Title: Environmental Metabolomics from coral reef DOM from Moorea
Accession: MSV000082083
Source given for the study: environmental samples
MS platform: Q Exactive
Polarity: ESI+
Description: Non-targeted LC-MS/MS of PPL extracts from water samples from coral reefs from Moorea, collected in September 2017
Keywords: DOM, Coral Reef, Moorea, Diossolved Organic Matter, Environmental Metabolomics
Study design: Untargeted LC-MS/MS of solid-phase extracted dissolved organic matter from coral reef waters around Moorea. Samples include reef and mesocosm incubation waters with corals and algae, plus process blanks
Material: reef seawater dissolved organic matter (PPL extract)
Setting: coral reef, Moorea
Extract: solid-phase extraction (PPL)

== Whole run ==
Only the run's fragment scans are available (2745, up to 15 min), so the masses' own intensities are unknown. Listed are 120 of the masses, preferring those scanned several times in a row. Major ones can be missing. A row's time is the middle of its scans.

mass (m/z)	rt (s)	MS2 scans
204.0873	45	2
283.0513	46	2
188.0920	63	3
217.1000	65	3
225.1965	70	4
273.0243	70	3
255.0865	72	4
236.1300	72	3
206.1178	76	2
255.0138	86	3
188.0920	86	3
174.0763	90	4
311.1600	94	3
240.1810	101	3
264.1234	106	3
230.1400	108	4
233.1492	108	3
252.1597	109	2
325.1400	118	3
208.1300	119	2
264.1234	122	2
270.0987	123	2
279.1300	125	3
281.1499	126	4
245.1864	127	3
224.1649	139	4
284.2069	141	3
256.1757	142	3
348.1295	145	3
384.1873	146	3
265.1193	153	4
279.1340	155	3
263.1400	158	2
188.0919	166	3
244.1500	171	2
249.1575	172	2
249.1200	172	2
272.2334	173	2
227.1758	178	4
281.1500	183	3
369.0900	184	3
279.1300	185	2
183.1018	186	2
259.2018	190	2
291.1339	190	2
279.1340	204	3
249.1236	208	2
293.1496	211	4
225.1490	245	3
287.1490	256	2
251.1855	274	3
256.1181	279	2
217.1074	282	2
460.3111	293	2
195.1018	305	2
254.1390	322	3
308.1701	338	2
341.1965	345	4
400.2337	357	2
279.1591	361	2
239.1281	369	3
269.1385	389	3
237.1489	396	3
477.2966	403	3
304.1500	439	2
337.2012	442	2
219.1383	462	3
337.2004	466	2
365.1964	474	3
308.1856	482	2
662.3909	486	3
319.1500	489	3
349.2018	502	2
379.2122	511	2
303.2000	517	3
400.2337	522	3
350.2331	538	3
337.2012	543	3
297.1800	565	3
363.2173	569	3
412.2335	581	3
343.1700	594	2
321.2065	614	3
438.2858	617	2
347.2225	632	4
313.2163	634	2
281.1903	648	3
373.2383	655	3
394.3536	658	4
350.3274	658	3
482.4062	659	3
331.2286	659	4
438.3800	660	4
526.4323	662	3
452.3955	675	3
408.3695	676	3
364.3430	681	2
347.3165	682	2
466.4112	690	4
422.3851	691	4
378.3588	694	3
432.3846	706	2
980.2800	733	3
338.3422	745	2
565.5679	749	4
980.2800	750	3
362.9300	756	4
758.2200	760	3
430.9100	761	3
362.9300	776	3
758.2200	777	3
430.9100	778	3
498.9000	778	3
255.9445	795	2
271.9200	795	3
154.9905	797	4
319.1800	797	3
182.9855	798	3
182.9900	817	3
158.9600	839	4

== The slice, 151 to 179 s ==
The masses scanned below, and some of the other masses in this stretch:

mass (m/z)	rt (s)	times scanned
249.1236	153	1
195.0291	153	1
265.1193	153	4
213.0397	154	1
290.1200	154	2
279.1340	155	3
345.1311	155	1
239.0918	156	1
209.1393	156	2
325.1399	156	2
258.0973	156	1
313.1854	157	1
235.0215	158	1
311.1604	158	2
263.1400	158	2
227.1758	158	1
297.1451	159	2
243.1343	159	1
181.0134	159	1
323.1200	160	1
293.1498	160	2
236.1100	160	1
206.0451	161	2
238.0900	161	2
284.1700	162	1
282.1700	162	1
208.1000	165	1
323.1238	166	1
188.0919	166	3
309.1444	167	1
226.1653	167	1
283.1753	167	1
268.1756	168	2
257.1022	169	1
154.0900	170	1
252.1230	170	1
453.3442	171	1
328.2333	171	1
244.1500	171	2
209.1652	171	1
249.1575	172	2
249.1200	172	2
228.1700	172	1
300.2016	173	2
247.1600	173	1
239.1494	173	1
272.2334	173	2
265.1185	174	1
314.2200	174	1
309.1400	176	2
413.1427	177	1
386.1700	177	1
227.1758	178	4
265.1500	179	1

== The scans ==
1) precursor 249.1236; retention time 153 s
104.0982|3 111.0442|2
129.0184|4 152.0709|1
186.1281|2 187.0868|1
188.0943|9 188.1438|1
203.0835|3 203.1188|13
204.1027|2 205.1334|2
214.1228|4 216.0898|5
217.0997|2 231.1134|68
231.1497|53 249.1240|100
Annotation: The ion is C13H17N2O3+.
Fragment ions: 249.1240 = C13H17N2O3+ precursor; 231.1134 = C13H15N2O2+ loss of H2O; 203.1188 = C12H15N2O+ loss of CH2O2; 188.0943 = C11H12N2O+•

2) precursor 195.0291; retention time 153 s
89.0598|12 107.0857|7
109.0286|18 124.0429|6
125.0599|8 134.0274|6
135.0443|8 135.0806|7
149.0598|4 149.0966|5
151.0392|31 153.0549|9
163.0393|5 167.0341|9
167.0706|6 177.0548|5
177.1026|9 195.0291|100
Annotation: The ion is C9H7O5+.

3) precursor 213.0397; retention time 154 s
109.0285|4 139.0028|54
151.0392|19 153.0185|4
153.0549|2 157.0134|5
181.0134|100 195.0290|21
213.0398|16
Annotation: The ion is C9H9O6+.
Fragment ions: 213.0398 = C9H9O6+ precursor; 195.0290 = C9H7O5+ loss of H2O; 181.0134 = C8H5O5+ loss of CH4O; 157.0134 = C6H5O5+ loss of C3H4O; 153.0185 = C7H5O4+ loss of C2H4O2; 151.0392 = C8H7O3+ loss of CH2O3; 109.0285 = C6H5O2+

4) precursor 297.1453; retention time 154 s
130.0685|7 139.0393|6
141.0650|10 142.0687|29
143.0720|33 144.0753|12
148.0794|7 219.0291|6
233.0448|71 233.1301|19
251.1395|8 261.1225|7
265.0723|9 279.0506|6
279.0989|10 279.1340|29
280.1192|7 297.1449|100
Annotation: Tentative composition C14H21N2O5+. A better scan would help confirm this.

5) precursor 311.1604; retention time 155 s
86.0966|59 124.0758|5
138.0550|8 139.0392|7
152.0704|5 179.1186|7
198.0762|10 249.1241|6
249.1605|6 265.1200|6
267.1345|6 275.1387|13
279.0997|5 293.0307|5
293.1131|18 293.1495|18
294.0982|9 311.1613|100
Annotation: Ion C15H23N2O5+, likely [M+H]+ of C15H22N2O5; structure open. Class: Carboxylic acids and derivatives.
Fragment ions: 311.1613 = C15H23N2O5+ precursor; 293.1495 = C15H21N2O4+ loss of H2O; 275.1387 = C15H19N2O3+ loss of 2 H2O; 267.1345 = C13H19N2O4+ loss of C2H4O; 249.1605 = C14H21N2O2+ loss of CH2O3; 249.1241 = C13H17N2O3+ loss of C2H6O2; 198.0762 = C9H12NO4+; 179.1186 = C10H15N2O+; 152.0704 = C8H10NO2+; 139.0392 = C7H7O3+; 138.0550 = C7H8NO2+; 124.0758 = C7H10NO+; 86.0966 = C5H12N+

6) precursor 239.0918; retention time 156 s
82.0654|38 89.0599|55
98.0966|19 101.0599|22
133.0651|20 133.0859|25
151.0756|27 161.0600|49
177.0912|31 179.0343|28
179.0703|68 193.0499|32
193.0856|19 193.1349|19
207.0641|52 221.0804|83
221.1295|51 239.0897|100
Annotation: Ion C12H15O5+, likely [M+H]+ of C12H14O5; structure open.
Fragment ions: 239.0897 = C12H15O5+ precursor; 221.0804 = C12H13O4+ loss of H2O; 193.0856 = C11H13O3+ loss of CH2O2; 193.0499 = C10H9O4+ loss of C2H6O; 179.0703 = C10H11O3+ loss of C2H4O2; 179.0343 = C9H7O4+ loss of C3H8O; 177.0912 = C11H13O2+ loss of CH2O3; 161.0600 = C10H9O2+ loss of C2H6O3; 151.0756 = C9H11O2+ loss of C3H4O3; 133.0651 = C9H9O+; 101.0599 = C5H9O2+; 89.0599 = C4H9O2+

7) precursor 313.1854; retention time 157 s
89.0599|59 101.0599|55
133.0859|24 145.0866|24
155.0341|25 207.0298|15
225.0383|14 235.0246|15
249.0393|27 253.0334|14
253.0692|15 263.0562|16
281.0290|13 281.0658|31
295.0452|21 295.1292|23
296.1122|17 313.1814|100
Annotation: By mass alone: 133.0859 C6H13O3+, 101.0599 C5H9O2+, 89.0599 C4H9O2+. Commonly read as 133.0859 (polyethylene glycol unit), 89.0599 (polyethylene glycol unit), though other structures fit.

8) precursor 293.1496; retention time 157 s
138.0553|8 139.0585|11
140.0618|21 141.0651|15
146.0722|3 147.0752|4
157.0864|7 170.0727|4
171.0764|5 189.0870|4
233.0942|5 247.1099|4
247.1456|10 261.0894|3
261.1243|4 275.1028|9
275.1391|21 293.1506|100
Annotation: Comes out with scan 5, and the two masses fit one molecule, C15H22N2O5, as [M+H]+ there and [M+H-H2O]+ here. That would make the ion C15H21N2O4+.
Fragment ions: 293.1506 = C15H21N2O4+ precursor; 275.1391 = C15H19N2O3+ loss of H2O; 261.1243 = C14H17N2O3+ loss of CH4O; 189.0870 = C7H13N2O4+; 171.0764 = C7H11N2O3+; 170.0727 = C12H10O+•; 157.0864 = C8H13O3+; 146.0722 = C10H10O+•; 141.0651 = C6H9N2O2+; 140.0618 = C11H8+•; 138.0553 = C7H8NO2+

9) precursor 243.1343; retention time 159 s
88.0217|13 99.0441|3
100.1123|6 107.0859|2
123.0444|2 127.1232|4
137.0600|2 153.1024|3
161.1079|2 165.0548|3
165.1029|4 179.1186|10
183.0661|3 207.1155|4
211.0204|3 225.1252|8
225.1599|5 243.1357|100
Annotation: Tentative composition C11H19N2O4+. This ion alone may not settle the call.
Fragment ions: 243.1357 = C11H19N2O4+ precursor; 183.0661 = C9H11O4+ loss of C2H8N2; 179.1186 = C10H15N2O+ loss of CH2O2 + H2O; 165.1029 = C9H13N2O+ loss of C2H6O3; 165.0548 = C9H9O3+; 161.1079 = C10H13N2+; 153.1024 = C8H13N2O+ loss of C3H6O3; 137.0600 = C8H9O2+; 127.1232 = C7H15N2+; 123.0444 = C7H7O2+; 107.0859 = C8H11+; 100.1123 = C6H14N+; 99.0441 = C5H7O2+

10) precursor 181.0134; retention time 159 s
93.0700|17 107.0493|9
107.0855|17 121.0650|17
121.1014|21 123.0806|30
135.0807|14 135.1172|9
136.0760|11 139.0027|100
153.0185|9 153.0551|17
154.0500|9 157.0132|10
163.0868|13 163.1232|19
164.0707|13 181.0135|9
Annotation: Tentative composition C8H5O5+.

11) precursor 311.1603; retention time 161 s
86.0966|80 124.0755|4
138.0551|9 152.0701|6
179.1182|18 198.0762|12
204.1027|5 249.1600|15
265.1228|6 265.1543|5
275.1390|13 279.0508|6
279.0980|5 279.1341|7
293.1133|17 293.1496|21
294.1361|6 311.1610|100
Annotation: Ion C15H23N2O5+, likely [M+H]+ of C15H22N2O5; structure open.
Fragment ions: 311.1610 = C15H23N2O5+ precursor; 293.1496 = C15H21N2O4+ loss of H2O; 279.1341 = C14H19N2O4+ loss of CH4O; 275.1390 = C15H19N2O3+ loss of 2 H2O; 265.1543 = C14H21N2O3+ loss of CH2O2; 249.1600 = C14H21N2O2+ loss of CH2O3; 204.1027 = C12H14NO2+; 198.0762 = C9H12NO4+; 179.1182 = C10H15N2O+; 152.0701 = C8H10NO2+; 138.0551 = C7H8NO2+; 124.0755 = C7H10NO+; 86.0966 = C5H12N+

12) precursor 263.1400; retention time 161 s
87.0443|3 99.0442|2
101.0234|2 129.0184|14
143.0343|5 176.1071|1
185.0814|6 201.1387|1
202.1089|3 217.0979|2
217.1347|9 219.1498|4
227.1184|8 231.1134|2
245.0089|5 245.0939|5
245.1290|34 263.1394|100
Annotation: The ion is C14H19N2O3+. A better scan would help confirm this.
Fragment ions: 263.1394 = C14H19N2O3+ precursor; 245.1290 = C14H17N2O2+ loss of H2O; 231.1134 = C13H15N2O2+ loss of CH4O; 227.1184 = C14H15N2O+ loss of 2 H2O; 219.1498 = C13H19N2O+ loss of CO2; 217.1347 = C13H17N2O+ loss of CH2O2; 217.0979 = C12H13N2O2+ loss of C2H6O; 201.1387 = C13H17N2+ loss of CH2O3; 176.1071 = C11H14NO+ loss of C3H5NO2; 101.0234 = C4H5O3+; 99.0442 = C5H7O2+; 87.0443 = C4H7O2+

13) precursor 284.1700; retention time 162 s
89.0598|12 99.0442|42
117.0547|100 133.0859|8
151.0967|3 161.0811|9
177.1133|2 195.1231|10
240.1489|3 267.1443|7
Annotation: Ion C11H26NO7+, likely [M+NH4]+ of C11H22O7; structure open.
Fragment ions: 267.1443 = C11H23O7+ loss of NH3; 195.1231 = C8H19O5+ loss of C3H7NO2; 133.0859 = C6H13O3+; 117.0547 = C5H9O3+; 99.0442 = C5H7O2+; 89.0598 = C4H9O2+
Structure candidates for C11H22O7 [M+NH4]+, most likely first: O=C(O)CCOCCOCCOCCOCCO (in silico): 0.10; O=C(CCOCCOCCOCCO)OCCO (in silico): 0.05; something else: 0.85

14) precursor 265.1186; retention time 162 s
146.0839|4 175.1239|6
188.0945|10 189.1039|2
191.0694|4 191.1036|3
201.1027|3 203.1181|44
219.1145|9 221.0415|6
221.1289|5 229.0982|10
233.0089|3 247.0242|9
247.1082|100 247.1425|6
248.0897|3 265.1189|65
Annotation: Ion C13H17N2O4+, likely [M+H]+ of C13H16N2O4; structure open.
Fragment ions: 265.1189 = C13H17N2O4+ precursor; 247.1082 = C13H15N2O3+ loss of H2O; 229.0982 = C13H13N2O2+ loss of 2 H2O; 221.1289 = C12H17N2O2+ loss of CO2; 203.1181 = C12H15N2O+ loss of CH2O3; 175.1239 = C11H15N2+ loss of C2H2O4

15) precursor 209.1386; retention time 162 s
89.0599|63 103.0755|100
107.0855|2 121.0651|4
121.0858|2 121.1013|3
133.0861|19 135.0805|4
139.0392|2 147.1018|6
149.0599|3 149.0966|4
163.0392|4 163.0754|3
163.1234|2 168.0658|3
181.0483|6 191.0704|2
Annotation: Likely COCCOCCOCCOCCO (C9H20O5, [M+H]+).
Fragment ions: 147.1018 = C7H15O3+ (*CCOCCOCCOC); 133.0861 = C6H13O3+ loss of C3H8O2; 103.0755 = C5H11O2+ (*CCOCCOC); 89.0599 = C4H9O2+
Structure candidates for C9H20O5 [M+H]+, most likely first: COCCOCCOCCOCCO: 0.80; something else: 0.20

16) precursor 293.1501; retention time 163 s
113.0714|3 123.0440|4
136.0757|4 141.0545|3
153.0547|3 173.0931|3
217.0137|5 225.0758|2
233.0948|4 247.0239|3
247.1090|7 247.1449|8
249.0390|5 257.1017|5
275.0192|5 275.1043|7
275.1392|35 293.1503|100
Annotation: Comes out with scan 5, and together they fit one molecule, C15H22N2O5, as [M+H]+ there and [M+H-H2O]+ here. So this ion is probably C15H21N2O4+.
Fragment ions: 293.1503 = C15H21N2O4+ precursor; 275.1392 = C15H19N2O3+ loss of H2O; 247.1449 = C14H19N2O2+ loss of CH2O2; 247.1090 = C13H15N2O3+ loss of C2H6O; 173.0931 = C7H13N2O3+; 153.0547 = C8H9O3+; 141.0545 = C7H9O3+; 136.0757 = C8H10NO+; 123.0440 = C7H7O2+; 113.0714 = C5H9N2O+

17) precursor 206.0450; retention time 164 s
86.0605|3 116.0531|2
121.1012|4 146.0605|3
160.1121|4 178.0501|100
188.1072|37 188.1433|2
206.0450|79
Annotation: Tentatively xanthurenic acid, O=C(O)c1cc(O)c2cccc(O)c2n1 or a related isomer (C10H7NO4, [M+H]+). A better scan would help confirm this.
Fragment ions: 206.0450 = C10H8NO4+ precursor; 178.0501 = C9H8NO3+ loss of CO
Structure candidates for C10H7NO4 [M+H]+, most likely first: xanthurenic acid, O=C(O)c1cc(O)c2cccc(O)c2n1: 0.22; something else: 0.78

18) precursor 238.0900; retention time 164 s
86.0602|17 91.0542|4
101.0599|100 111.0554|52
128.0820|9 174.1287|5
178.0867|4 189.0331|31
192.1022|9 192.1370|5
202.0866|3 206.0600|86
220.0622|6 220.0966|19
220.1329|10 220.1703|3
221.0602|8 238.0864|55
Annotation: By mass alone: 128.0820 C5H10N3O+, 111.0554 C5H7N2O+, 101.0599 C5H9O2+, 86.0602 C4H8NO+.

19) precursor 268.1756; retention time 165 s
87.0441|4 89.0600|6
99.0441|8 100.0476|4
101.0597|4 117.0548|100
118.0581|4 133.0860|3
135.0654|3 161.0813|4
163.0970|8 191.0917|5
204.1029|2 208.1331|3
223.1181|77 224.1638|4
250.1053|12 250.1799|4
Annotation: Ion C11H26NO6+, likely [M+NH4]+ of C11H22O6; structure open.
Fragment ions: 223.1181 = C9H19O6+ loss of C2H7N; 191.0917 = C8H15O5+; 163.0970 = C7H15O4+; 117.0548 = C5H9O3+; 101.0597 = C5H9O2+; 99.0441 = C5H7O2+; 89.0600 = C4H9O2+; 87.0441 = C4H7O2+
Structure candidates for C11H22O6 [M+NH4]+, most likely first: methyl 2-[2-[2-(2-ethoxyethoxy)ethoxy]ethoxy]acetate, CCOCCOCCOCCOCC(=O)OC: 0.11; something else: 0.89

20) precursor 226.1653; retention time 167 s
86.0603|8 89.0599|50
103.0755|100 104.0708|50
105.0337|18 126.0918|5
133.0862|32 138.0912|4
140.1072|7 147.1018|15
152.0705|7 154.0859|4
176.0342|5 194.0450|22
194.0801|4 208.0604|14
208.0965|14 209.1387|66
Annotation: The ion is C9H24NO5+.
Fragment ions: 209.1387 = C9H21O5+ loss of NH3; 147.1018 = C7H15O3+; 133.0862 = C6H13O3+; 103.0755 = C5H11O2+; 89.0599 = C4H9O2+

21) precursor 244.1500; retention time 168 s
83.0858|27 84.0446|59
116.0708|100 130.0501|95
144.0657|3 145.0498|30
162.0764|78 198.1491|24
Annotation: By mass alone: 84.0446 C4H6NO+, 83.0858 C6H11+. Commonly read as 84.0446 (glutamate or glutamine fragment), though other structures fit.

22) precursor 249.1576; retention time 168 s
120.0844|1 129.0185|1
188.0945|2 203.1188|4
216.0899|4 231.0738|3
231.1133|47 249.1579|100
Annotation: Tentative composition C12H22N2NaO2+. This ion alone may not settle the call.

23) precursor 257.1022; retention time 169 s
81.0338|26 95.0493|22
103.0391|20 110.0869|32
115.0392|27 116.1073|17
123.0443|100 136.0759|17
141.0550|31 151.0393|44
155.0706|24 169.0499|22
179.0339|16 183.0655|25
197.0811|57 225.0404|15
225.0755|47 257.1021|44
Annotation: The ion is C12H17O6+.
Fragment ions: 257.1021 = C12H17O6+ precursor; 225.0755 = C11H13O5+ loss of CH4O; 197.0811 = C10H13O4+ loss of C2H4O2; 183.0655 = C9H11O4+ loss of C3H6O2; 179.0339 = C9H7O4+; 169.0499 = C8H9O4+ loss of C4H8O2; 155.0706 = C8H11O3+; 151.0393 = C8H7O3+; 141.0550 = C7H9O3+; 123.0443 = C7H7O2+; 115.0392 = C5H7O3+; 103.0391 = C4H7O3+; 95.0493 = C6H7O+; 81.0338 = C5H5O+

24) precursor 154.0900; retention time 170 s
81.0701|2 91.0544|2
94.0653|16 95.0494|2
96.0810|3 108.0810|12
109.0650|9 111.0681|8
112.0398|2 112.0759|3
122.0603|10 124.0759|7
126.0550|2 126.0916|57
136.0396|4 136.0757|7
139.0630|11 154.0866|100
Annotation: Unknown.

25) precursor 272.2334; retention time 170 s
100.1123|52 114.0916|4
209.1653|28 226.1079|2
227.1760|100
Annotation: Tentative formulas, best first: C14H30N3O2+, score 0.85. The first would be C14H29N3O2 as [M+H]+. Under C14H30N3O2+: peaks explained: 227.1760 C12H23N2O2+, 209.1653 C12H21N2O+, 114.0916 C6H12NO+, 100.1123 C6H14N+. Neutral losses: C2H7N to 227.1760.

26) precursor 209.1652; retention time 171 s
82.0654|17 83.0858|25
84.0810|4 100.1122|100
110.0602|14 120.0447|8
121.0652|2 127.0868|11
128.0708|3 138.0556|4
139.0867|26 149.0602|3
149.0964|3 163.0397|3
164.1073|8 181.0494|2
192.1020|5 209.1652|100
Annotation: The ion is C12H21N2O+.
Fragment ions: 209.1652 = C12H21N2O+ precursor; 164.1073 = C10H14NO+ loss of C2H7N; 139.0867 = C7H11N2O+ loss of C5H10; 127.0868 = C6H11N2O+ loss of C6H10; 110.0602 = C6H8NO+ loss of C6H13N; 100.1122 = C6H14N+; 83.0858 = C6H11+; 82.0654 = C5H8N+

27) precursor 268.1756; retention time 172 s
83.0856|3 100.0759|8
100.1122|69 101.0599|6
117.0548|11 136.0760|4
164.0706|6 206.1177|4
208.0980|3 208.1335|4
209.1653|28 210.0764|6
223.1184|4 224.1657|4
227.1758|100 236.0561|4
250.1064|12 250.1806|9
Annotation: Tentative composition C11H26NO6+. A better scan would help confirm this.

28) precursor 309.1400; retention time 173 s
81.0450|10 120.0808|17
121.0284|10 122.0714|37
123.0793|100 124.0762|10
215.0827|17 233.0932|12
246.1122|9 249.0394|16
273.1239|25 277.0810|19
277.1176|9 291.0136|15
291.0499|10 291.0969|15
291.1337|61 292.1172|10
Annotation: By mass alone: 124.0762 C7H10NO+, 122.0714 C6H8N3+, 120.0808 C8H10N+, 81.0450 C4H5N2+. Commonly read as 120.0808 (phenylalanine immonium), though other structures fit.

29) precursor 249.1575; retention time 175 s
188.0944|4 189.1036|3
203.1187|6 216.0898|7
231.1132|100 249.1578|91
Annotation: The ion is C12H22N2NaO2+. This ion alone may not settle the call.

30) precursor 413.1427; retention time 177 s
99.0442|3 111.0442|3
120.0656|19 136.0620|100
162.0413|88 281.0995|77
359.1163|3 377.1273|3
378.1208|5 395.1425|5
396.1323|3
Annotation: Likely N6-Threonylcarbamoyladenosine, CC(O)C(NC(=O)Nc1ncnc2c1ncn2C1OC(CO)C(O)C1O)C(=O)O (C15H20N6O8, [M+H]+). Class: Purine nucleosides.
Fragment ions: 281.0995 = C10H13N6O4+ (*n1cnc2c(NC(=O)NC(C(=O)O)C(C)O)ncnc21); 162.0413 = C6H4N5O+; 136.0620 = C5H6N5+ protonated adenine; 120.0656 = C4H10NO3+ (*NC(C(=O)O)C(C)O)
Structure candidates for C15H20N6O8 [M+H]+, most likely first: N6-Threonylcarbamoyladenosine, CC(O)C(NC(=O)Nc1ncnc2c1ncn2C1OC(CO)C(O)C1O)C(=O)O: 0.74; something else: 0.26

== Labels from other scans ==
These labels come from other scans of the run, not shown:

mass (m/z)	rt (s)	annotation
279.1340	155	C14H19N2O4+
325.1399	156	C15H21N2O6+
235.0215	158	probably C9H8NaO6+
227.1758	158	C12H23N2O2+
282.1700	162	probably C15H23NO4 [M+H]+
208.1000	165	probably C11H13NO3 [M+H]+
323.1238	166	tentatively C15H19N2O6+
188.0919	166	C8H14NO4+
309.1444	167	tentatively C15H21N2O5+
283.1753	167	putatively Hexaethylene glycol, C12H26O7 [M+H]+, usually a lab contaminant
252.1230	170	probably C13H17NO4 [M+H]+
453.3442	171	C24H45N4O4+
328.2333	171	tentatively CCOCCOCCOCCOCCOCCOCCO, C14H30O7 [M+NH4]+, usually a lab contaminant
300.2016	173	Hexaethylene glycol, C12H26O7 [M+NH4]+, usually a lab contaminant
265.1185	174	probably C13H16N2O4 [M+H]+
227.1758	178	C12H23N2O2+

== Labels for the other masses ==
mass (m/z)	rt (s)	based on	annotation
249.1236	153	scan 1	C13H17N2O3+
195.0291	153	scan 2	probably C9H7O5+
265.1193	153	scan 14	probably C13H16N2O4 [M+H]+
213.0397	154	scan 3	C9H9O6+
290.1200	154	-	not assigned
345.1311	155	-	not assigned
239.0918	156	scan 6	probably C12H14O5 [M+H]+
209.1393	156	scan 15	likely COCCOCCOCCOCCO, C9H20O5 [M+H]+, usually a lab contaminant
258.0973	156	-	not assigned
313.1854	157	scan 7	not assigned
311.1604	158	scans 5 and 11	probably C15H22N2O5 [M+H]+
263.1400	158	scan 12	probably C14H19N2O3+
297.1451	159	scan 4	tentatively C14H21N2O5+
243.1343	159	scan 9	tentatively C11H19N2O4+
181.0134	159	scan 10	tentatively C8H5O5+
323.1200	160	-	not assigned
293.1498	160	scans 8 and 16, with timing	probably [M+H-H2O]+ of the molecule that gives 311.1604 (C15H22N2O5)
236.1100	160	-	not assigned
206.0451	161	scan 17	tentatively xanthurenic acid or an isomer, C10H7NO4 [M+H]+
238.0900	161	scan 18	not assigned
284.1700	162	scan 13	probably C11H22O7 [M+NH4]+
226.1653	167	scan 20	C9H24NO5+, in a PEG-type series, so probably a contaminant
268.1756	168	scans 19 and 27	probably C11H22O6 [M+NH4]+
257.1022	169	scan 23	C12H17O6+
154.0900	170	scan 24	not assigned
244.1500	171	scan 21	not assigned
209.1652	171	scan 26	C12H21N2O+
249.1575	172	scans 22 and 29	tentatively C12H22N2NaO2+
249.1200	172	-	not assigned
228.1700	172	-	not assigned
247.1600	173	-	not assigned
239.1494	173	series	likely a PEG-type polymer or detergent, one of a series 44.026 Da apart in neutral mass
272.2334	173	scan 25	not assigned
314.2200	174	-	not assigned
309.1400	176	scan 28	not assigned
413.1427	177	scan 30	likely N6-Threonylcarbamoyladenosine, C15H20N6O8 [M+H]+
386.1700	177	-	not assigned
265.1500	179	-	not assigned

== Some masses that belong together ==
- At 158 s, 2 masses probably come from one molecule, C15H22N2O5: 311.1604 [M+H]+ and 293.1498 [M+H-H2O]+.